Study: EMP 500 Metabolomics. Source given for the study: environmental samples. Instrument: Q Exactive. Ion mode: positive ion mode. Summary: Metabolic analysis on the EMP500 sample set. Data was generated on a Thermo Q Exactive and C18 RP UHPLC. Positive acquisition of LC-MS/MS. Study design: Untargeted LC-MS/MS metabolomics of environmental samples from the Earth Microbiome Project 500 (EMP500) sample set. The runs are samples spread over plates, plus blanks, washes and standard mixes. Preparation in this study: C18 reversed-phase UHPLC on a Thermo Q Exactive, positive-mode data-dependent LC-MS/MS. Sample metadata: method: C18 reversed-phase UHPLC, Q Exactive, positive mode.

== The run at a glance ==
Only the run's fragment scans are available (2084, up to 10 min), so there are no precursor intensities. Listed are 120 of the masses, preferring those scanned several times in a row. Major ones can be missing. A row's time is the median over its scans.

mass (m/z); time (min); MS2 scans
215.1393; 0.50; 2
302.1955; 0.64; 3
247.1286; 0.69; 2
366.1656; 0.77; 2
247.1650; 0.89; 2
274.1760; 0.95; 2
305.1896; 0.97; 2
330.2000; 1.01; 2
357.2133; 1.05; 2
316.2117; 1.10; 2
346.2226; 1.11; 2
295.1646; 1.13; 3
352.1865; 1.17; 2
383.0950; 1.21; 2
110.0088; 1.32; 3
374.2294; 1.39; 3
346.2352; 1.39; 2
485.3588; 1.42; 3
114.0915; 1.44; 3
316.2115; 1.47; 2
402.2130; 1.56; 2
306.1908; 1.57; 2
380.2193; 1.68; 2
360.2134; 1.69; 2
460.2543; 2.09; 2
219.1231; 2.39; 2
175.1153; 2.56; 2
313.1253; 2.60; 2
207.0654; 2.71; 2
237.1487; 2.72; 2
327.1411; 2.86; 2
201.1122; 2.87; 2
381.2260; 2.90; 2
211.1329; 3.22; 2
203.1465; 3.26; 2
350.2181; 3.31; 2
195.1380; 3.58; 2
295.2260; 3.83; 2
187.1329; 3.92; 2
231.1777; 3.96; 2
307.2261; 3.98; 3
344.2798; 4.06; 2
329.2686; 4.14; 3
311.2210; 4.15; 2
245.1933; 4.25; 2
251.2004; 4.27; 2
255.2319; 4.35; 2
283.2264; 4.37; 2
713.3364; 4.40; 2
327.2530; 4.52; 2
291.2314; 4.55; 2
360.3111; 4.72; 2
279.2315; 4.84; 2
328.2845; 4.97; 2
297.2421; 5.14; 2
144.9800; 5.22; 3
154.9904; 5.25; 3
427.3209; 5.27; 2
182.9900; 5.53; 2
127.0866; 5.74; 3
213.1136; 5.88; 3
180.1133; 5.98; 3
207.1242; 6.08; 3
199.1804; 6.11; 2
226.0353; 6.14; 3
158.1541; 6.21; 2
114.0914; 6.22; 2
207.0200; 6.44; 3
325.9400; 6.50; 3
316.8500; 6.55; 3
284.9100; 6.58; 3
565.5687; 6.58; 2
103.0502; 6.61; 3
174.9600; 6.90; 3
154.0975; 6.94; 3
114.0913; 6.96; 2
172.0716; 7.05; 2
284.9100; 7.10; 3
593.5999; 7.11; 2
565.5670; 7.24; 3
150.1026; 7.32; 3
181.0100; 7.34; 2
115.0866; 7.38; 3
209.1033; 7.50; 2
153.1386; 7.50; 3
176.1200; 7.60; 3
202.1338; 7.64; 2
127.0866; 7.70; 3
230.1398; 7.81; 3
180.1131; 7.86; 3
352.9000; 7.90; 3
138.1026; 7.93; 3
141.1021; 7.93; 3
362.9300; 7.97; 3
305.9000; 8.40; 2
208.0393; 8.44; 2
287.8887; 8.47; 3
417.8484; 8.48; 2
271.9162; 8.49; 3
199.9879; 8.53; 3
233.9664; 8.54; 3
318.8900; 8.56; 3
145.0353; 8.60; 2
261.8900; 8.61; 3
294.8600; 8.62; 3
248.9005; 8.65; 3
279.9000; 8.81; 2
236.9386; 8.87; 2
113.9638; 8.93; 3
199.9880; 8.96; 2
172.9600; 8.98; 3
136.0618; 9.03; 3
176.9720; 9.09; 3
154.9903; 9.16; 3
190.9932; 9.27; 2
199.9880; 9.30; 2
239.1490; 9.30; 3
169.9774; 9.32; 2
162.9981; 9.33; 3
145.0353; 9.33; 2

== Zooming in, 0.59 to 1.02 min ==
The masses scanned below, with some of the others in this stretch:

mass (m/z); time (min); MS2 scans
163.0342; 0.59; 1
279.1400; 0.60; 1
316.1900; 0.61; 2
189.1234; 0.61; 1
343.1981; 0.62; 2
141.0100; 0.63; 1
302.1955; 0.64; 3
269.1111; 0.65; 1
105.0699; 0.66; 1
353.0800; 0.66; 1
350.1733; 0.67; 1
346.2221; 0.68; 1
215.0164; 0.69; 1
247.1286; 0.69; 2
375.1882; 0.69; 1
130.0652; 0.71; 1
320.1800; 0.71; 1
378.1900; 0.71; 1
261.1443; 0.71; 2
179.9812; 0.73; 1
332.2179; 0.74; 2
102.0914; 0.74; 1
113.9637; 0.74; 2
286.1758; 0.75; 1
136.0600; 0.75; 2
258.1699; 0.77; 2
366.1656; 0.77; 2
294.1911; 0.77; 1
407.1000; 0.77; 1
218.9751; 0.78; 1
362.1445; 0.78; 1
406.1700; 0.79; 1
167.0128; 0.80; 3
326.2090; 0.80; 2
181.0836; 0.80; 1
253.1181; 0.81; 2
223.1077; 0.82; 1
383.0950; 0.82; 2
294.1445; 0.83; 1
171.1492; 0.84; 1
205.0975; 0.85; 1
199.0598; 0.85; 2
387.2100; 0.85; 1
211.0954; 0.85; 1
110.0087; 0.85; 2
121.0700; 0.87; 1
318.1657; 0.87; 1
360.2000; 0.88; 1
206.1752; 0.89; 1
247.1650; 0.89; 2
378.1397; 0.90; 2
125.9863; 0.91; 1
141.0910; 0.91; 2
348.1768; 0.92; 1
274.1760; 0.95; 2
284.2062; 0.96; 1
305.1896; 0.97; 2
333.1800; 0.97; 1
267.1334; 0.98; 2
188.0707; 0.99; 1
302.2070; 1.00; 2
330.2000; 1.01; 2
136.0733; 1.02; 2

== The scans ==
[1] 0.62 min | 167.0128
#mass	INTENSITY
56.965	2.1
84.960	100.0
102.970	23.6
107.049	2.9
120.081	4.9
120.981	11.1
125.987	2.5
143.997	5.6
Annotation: Likely inorganic or metal-containing ion. Estimated probability 0.80.

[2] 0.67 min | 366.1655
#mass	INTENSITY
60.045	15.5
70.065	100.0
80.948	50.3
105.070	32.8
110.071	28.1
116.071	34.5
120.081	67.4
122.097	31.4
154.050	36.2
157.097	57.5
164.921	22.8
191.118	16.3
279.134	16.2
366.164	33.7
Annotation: C17H24N3O6+; most likely C17H23N3O6 as [M+H]+. No structure assigned. Estimated probability 0.98.
Annotated peaks:
60.045 C2H6NO+
70.065 C4H8N+
105.070 C8H9+
110.071 C5H8N3+
116.071 C5H10NO2+
120.081 C8H10N+
122.097 C8H12N+
154.050 C7H8NO3+
157.097 C7H13N2O2+
191.118 C11H15N2O+
279.134 C14H19N2O4+
366.164 C17H24N3O6+ (precursor)

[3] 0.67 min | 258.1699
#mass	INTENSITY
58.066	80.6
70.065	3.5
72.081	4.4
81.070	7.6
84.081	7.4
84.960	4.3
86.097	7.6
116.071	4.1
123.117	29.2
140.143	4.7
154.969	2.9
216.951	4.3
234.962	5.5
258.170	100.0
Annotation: C13H24NO4+; most likely C13H23NO4 as [M+H]+. No structure assigned. Estimated probability 0.97.
Annotated peaks:
58.066 C3H8N+
70.065 C4H8N+
72.081 C4H10N+
81.070 C6H9+
84.081 C5H10N+
86.097 C5H12N+
116.071 C5H10NO2+
123.117 C9H15+
140.143 C9H18N+
258.170 C13H24NO4+ (precursor)
Candidates for C13H23NO4 [M+H]+, with the chance of each:
49% 4-oxo-4-(2,2,6,6-tetramethylpiperidin-4-yl)oxybutanoic acid, CC1(C)CC(OC(=O)CCC(=O)O)CC(C)(C)N1
4% 4-oxo-4-(1,5,6,6-tetramethylpiperidin-2-yl)oxybutanoic acid, CC1CCC(OC(=O)CCC(=O)O)N(C)C1(C)C
4% COC(=O)CC(=O)OC1CC(C)(C)NC(C)(C)C1
4% 4-oxo-4-(2,2,3,3-tetramethylpiperidin-1-yl)oxybutanoic acid, CC1(C)CCCN(OC(=O)CCC(=O)O)C1(C)C
39% other

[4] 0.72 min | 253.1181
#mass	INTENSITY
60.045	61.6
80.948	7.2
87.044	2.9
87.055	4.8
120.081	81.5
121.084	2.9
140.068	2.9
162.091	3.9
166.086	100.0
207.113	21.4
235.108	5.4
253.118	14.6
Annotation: Tentative: Ser-phe (C12H16N2O4, [M+H]+), C(=O)(NC(Cc1ccccc1)C(=O)O)C(N)CO, or a close isomer. (Carboxylic acids and derivatives).
Annotated peaks:
60.045 C2H6NO+
87.055 C3H7N2O+
120.081 C8H10N+
162.091 C10H12NO+
166.086 C9H12NO2+
207.113 C11H15N2O2+
235.108 C12H15N2O3+
253.118 C12H17N2O4+ (precursor)

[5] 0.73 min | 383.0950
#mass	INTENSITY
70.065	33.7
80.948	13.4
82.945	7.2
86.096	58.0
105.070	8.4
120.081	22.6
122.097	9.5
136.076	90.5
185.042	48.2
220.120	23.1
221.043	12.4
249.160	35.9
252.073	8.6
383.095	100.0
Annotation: Losses from the precursor: C6H10O5 to 221.043. Low-mass fragments fit 122.097 C8H12N+, 120.081 C8H10N+, 105.070 C8H9+, 86.096 C5H12N+, 70.065 C4H8N+. Commonly read as 120.081 (phenylalanine immonium), 70.065 (proline immonium), though other structures fit. Formula: undetermined. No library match.

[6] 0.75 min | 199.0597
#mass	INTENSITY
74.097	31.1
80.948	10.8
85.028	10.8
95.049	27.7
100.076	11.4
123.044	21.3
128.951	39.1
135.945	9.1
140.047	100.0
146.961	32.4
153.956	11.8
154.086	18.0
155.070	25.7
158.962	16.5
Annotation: C9H11O5+; most likely C9H10O5 as [M+H]+. No structure assigned. Estimated probability 0.92. Class: Benzene and substituted derivatives. This scan alone may not settle the call.
Annotated peaks:
85.028 C4H5O2+
95.049 C6H7O+
123.044 C7H7O2+
140.047 C7H8O3+•
155.070 C8H11O3+

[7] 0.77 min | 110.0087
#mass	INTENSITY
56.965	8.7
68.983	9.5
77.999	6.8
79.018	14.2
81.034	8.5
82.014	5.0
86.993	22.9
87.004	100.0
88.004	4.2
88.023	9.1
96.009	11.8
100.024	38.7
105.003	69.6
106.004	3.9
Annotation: Probably not a sample metabolite as such: magnesium adduct ion, MgC3H4NO2+. Estimated probability 0.94.

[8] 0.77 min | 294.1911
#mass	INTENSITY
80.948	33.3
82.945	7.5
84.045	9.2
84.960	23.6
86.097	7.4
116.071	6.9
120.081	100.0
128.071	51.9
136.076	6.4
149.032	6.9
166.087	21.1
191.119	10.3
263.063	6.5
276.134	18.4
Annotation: Low-mass fragments fit 116.071 C5H10NO2+, 86.097 C5H12N+, 84.045 C4H6NO+. Formula: undetermined. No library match.

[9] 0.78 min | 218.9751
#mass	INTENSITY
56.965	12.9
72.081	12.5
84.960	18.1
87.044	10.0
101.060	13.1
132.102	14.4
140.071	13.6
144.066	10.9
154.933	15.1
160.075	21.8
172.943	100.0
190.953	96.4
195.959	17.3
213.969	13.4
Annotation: Likely inorganic or metal-containing ion. Estimated probability 0.80.

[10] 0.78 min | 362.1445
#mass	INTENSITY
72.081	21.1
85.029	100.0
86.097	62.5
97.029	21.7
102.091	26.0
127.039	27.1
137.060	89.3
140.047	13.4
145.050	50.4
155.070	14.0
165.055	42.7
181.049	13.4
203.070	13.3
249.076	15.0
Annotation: Best ion formula, uncertain: C15H24NO9+. Estimated probability 0.64.
Annotated peaks:
85.029 C4H5O2+
97.029 C5H5O2+
127.039 C6H7O3+
137.060 C8H9O2+
140.047 C7H8O3+•
145.050 C6H9O4+
155.070 C8H11O3+
165.055 C9H9O3+
181.049 C9H9O4+
203.070 C12H11O3+
249.076 C13H13O5+

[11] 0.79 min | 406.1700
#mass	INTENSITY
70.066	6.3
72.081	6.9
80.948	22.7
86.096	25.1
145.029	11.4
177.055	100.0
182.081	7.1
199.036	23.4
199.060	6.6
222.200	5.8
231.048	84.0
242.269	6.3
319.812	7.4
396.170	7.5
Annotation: Low-mass fragments fit 86.096 C5H12N+, 72.081 C4H10N+, 70.066 C4H8N+. Commonly read as 86.096 (leucine or isoleucine immonium), though other structures fit. Formula: undetermined. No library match.

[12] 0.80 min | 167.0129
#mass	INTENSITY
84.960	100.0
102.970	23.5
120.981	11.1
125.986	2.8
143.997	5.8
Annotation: Likely inorganic or metal-containing ion. Estimated probability 0.80.

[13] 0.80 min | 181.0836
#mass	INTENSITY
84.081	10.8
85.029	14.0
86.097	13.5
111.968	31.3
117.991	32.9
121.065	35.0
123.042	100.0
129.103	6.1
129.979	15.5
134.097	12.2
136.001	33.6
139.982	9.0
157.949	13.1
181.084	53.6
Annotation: Low-mass fragments fit 85.029 C4H5O2+. Formula: undetermined. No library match.

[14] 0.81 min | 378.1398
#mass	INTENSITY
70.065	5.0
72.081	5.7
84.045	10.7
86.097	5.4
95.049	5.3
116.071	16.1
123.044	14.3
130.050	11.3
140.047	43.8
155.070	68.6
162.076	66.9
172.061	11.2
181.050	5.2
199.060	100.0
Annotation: Composition C15H24NO10+; not identified further. Estimated probability 1.00.
Annotated peaks:
95.049 C6H7O+
123.044 C7H7O2+
140.047 C7H8O3+•
155.070 C8H11O3+
162.076 C6H12NO4+
172.061 C7H10NO4+
181.050 C9H9O4+
199.060 C9H11O5+

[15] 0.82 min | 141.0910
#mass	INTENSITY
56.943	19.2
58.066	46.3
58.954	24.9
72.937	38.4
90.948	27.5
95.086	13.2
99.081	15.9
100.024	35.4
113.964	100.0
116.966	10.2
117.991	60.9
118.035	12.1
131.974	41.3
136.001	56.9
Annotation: C8H13O2+; most likely C8H12O2 as [M+H]+. No structure assigned. Much of the strong signal is not assigned to this ion.

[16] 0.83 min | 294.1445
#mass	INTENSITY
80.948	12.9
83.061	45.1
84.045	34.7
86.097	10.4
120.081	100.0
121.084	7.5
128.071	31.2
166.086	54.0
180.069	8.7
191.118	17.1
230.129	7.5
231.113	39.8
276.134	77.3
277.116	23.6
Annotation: [M+H]+ of C14H19N3O4; a weak lead is Gln-Phe, NC(=O)CCC(N)C(=O)NC(Cc1ccccc1)C(=O)O or something close to it. Estimated probability 0.67.
Annotated peaks:
83.061 C4H7N2+
84.045 C4H6NO+
86.097 C5H12N+
120.081 C8H10N+
128.071 C6H10NO2+
166.086 C9H12NO2+
191.118 C11H15N2O+
230.129 C13H16N3O+
231.113 C13H15N2O2+
276.134 C14H18N3O3+

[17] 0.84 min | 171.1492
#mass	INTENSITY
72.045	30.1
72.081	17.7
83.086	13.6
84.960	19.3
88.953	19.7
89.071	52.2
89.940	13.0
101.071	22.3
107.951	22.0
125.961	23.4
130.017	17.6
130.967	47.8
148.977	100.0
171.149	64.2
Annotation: Best ion formula, uncertain: C9H19N2O+. Much of the strong signal is not assigned to this ion.

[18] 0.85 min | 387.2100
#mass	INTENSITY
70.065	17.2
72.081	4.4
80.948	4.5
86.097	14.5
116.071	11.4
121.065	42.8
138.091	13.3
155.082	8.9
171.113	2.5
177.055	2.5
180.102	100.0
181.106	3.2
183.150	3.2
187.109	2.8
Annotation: Low-mass fragments fit 116.071 C5H10NO2+, 86.097 C5H12N+, 70.065 C4H8N+. Commonly read as 70.065 (proline immonium), though other structures fit. Formula: undetermined. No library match.

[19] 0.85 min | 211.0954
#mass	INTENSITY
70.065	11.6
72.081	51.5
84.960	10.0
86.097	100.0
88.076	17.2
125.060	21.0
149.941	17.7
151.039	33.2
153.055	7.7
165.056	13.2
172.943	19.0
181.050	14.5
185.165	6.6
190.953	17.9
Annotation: Low-mass fragments fit 88.076 C4H10NO+, 72.081 C4H10N+, 70.065 C4H8N+. Formula: undetermined. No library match.

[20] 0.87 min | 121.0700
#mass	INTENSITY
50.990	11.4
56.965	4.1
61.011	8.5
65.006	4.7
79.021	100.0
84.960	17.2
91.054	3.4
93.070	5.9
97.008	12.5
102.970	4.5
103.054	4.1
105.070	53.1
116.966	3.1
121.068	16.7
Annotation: C5H13OS+; most likely C5H12OS as [M+H]+. No structure assigned. Estimated probability 0.86.
Annotated peaks:
50.990 H3OS+
61.011 C2H5S+
65.006 CH5OS+
79.021 C2H7OS+
121.068 C5H13OS+ (precursor)

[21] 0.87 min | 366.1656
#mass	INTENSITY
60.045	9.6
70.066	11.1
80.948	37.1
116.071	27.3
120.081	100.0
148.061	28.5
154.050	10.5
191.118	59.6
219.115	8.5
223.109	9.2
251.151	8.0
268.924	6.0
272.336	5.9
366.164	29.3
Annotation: C17H24N3O6+; most likely C17H23N3O6 as [M+H]+. No structure assigned. Estimated probability 0.96.
Annotated peaks:
60.045 C2H6NO+
70.066 C4H8N+
116.071 C5H10NO2+
120.081 C8H10N+
148.061 C5H10NO4+
154.050 C7H8NO3+
191.118 C11H15N2O+
223.109 C11H15N2O3+
366.164 C17H24N3O6+ (precursor)
Candidates for C17H23N3O6 [M+H]+, with the chance of each:
13% Ala-Phe-Glu, CC(N)C(=O)NC(Cc1ccccc1)C(=O)NC(CCC(=O)O)C(=O)O
7% Phe-Ala-Glu, CC(NC(=O)C(N)Cc1ccccc1)C(=O)NC(CCC(=O)O)C(=O)O
80% other

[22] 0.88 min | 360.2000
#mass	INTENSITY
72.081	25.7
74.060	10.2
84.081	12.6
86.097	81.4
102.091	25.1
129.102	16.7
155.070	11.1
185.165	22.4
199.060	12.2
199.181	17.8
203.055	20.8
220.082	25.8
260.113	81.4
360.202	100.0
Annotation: C17H30NO7+; most likely C17H29NO7 as [M+H]+. No structure assigned. This scan alone may not settle the call. Estimated probability 0.75.
Annotated peaks:
72.081 C4H10N+
74.060 C3H8NO+
84.081 C5H10N+
86.097 C5H12N+
102.091 C5H12NO+
155.070 C8H11O3+
199.060 C9H11O5+
203.055 C8H11O6+
220.082 C8H14NO6+
260.113 C11H18NO6+
360.202 C17H30NO7+ (precursor)
Candidates for C17H29NO7 [M+H]+, with the chance of each:
10% CC1(C)CC(OC(=O)CC(CC(=O)O)C(=O)O)CC(C)(C)N1CCO (in silico)
90% other

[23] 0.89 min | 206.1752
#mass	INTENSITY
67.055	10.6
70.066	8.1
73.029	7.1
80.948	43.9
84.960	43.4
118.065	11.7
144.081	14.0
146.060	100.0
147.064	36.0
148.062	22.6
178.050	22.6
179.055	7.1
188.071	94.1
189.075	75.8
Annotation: Best ion formula, uncertain: C10H24NO3+. This scan alone may not settle the call. Much of the strong signal is not assigned to this ion.

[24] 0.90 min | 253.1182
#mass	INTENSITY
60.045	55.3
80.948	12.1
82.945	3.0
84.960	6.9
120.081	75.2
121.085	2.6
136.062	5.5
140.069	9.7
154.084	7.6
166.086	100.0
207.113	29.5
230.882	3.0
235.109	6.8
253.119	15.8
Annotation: Formula C12H16N2O4, ion [M+H]+. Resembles Ser-phe (NC(CO)C(=O)NC(Cc1ccccc1)C(=O)O) but not peak for peak; possibly an isomer. Compound class: Carboxylic acids and derivatives.
Annotated peaks:
60.045 C2H6NO+
120.081 C8H10N+
166.086 C9H12NO2+
207.113 C11H15N2O2+
235.109 C12H15N2O3+
253.119 C12H17N2O4+ (precursor)

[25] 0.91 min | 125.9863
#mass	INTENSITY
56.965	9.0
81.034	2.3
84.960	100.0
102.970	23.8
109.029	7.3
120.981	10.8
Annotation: Probably not a sample metabolite as such: calcium adduct ion, CaC3H4NO2+. Estimated probability 0.65.

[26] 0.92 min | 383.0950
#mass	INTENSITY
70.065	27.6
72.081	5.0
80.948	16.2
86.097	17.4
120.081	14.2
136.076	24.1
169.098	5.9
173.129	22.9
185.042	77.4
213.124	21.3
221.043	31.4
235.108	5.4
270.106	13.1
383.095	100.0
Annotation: Losses from the precursor: C6H10O5 to 221.043. Low-mass fragments fit 120.081 C8H10N+, 86.097 C5H12N+, 72.081 C4H10N+, 70.065 C4H8N+. Commonly read as 120.081 (phenylalanine immonium), 86.097 (leucine or isoleucine immonium), 70.065 (proline immonium), though other structures fit. Formula: undetermined. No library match.

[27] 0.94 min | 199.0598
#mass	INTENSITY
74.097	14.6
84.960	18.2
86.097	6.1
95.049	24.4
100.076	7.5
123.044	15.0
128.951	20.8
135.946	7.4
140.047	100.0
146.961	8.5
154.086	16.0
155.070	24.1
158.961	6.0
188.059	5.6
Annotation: [M+H]+ of C9H10O5; a weak lead is Syringic acid, COc1cc(C(=O)O)cc(OC)c1O or something close to it. Estimated probability 0.52. Class: Benzene and substituted derivatives.
Annotated peaks:
95.049 C6H7O+
123.044 C7H7O2+
140.047 C7H8O3+•
155.070 C8H11O3+
Candidates for C9H10O5 [M+H]+, with the chance of each:
30% Syringic acid, COc1cc(C(=O)O)cc(OC)c1O
18% 3-Hydroxy-4,5-dimethoxybenzoic acid, COc1cc(C(=O)O)cc(O)c1OC
52% other

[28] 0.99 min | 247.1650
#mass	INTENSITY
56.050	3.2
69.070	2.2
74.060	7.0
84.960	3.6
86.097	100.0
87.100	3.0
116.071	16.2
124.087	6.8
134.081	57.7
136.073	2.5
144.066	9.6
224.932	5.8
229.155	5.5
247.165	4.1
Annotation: C11H23N2O4+; most likely C11H22N2O4 as [M+H]+. No structure assigned. Estimated probability 0.99. Class: Carboxylic acids and derivatives.
Annotated peaks:
74.060 C3H8NO+
86.097 C5H12N+
116.071 C5H10NO2+
134.081 C5H12NO3+
144.066 C6H10NO3+
229.155 C11H21N2O3+
247.165 C11H23N2O4+ (precursor)
Candidates for C11H22N2O4 [M+H]+, with the chance of each:
10% CCC(C)C(N)C(=O)NC(C(=O)OC)C(C)O (in silico)
90% other

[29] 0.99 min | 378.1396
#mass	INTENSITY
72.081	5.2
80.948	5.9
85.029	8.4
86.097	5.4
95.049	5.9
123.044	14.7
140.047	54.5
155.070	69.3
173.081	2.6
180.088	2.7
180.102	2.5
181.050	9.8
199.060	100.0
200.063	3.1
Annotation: Composition C15H24NO10+; not identified further. Estimated probability 1.00. Class: Tannins.
Annotated peaks:
85.029 C4H5O2+
95.049 C6H7O+
123.044 C7H7O2+
140.047 C7H8O3+•
155.070 C8H11O3+
181.050 C9H9O4+
199.060 C9H11O5+

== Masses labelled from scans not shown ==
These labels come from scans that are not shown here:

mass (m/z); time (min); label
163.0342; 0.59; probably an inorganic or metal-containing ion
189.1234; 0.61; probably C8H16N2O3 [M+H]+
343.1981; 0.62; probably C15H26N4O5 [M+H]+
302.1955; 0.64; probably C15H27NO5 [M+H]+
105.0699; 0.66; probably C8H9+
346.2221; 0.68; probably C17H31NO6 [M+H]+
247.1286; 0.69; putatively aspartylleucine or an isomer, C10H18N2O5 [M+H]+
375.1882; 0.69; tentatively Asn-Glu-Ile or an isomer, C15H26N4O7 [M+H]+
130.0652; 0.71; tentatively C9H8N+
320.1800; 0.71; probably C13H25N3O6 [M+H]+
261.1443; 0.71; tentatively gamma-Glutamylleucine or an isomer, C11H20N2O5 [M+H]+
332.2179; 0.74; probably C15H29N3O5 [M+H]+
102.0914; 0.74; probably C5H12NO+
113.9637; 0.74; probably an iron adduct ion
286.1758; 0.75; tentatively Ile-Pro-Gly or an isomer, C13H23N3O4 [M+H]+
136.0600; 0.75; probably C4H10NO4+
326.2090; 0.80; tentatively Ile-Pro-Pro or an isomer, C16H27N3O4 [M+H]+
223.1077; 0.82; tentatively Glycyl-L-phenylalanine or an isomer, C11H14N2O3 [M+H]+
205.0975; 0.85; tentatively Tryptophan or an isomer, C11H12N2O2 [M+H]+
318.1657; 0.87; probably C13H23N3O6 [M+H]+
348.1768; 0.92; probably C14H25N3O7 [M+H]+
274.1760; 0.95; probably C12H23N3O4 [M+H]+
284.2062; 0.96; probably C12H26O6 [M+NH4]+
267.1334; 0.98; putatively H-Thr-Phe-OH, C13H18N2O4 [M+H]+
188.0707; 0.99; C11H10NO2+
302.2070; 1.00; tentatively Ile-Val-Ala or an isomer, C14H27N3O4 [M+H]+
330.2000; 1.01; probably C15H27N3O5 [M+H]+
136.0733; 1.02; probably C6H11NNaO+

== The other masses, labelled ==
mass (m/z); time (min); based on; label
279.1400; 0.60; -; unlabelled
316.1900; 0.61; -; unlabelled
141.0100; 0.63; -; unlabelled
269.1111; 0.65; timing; probably [M+Na]+ of the molecule that gives 247.1286 (putatively aspartylleucine or an isomer)
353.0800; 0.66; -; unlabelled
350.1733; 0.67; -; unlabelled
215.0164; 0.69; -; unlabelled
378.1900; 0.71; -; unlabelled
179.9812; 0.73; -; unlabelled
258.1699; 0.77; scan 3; probably C13H23NO4 [M+H]+
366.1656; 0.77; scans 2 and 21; probably C17H23N3O6 [M+H]+
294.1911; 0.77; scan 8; unlabelled
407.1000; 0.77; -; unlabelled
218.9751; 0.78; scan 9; probably an inorganic or metal-containing ion
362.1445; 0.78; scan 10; tentatively C15H24NO9+
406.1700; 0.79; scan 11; unlabelled
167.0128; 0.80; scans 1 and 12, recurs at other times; probably an inorganic or metal-containing ion (perhaps background, or a peak's tail)
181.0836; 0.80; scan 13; unlabelled
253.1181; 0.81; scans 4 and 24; tentatively Ser-phe or an isomer, C12H16N2O4 [M+H]+
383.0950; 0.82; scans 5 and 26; unlabelled
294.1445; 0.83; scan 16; tentatively Gln-Phe or an isomer, C14H19N3O4 [M+H]+
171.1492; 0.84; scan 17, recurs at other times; tentatively C9H19N2O+ (the spectrum may be mixed) (perhaps background, or a peak's tail)
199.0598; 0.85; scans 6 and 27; tentatively Syringic acid or an isomer, C9H10O5 [M+H]+
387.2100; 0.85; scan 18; unlabelled
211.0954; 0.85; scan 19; unlabelled
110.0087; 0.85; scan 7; probably a magnesium adduct ion
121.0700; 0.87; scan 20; probably C5H12OS [M+H]+
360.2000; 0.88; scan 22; probably C17H29NO7 [M+H]+
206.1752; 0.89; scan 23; tentatively C10H24NO3+ (the spectrum may be mixed)
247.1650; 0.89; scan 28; probably C11H22N2O4 [M+H]+
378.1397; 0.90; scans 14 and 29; C15H24NO10+
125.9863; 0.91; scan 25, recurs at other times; probably a calcium adduct ion (perhaps background, or a peak's tail)
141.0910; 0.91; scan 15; probably C8H12O2 [M+H]+ (the spectrum may be mixed)
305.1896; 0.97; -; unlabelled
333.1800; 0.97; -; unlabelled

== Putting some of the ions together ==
- At 0.69 min, 2 masses probably come from one molecule, putatively aspartylleucine or an isomer (C10H18N2O5): 247.1286 [M+H]+ and 269.1111 [M+Na]+.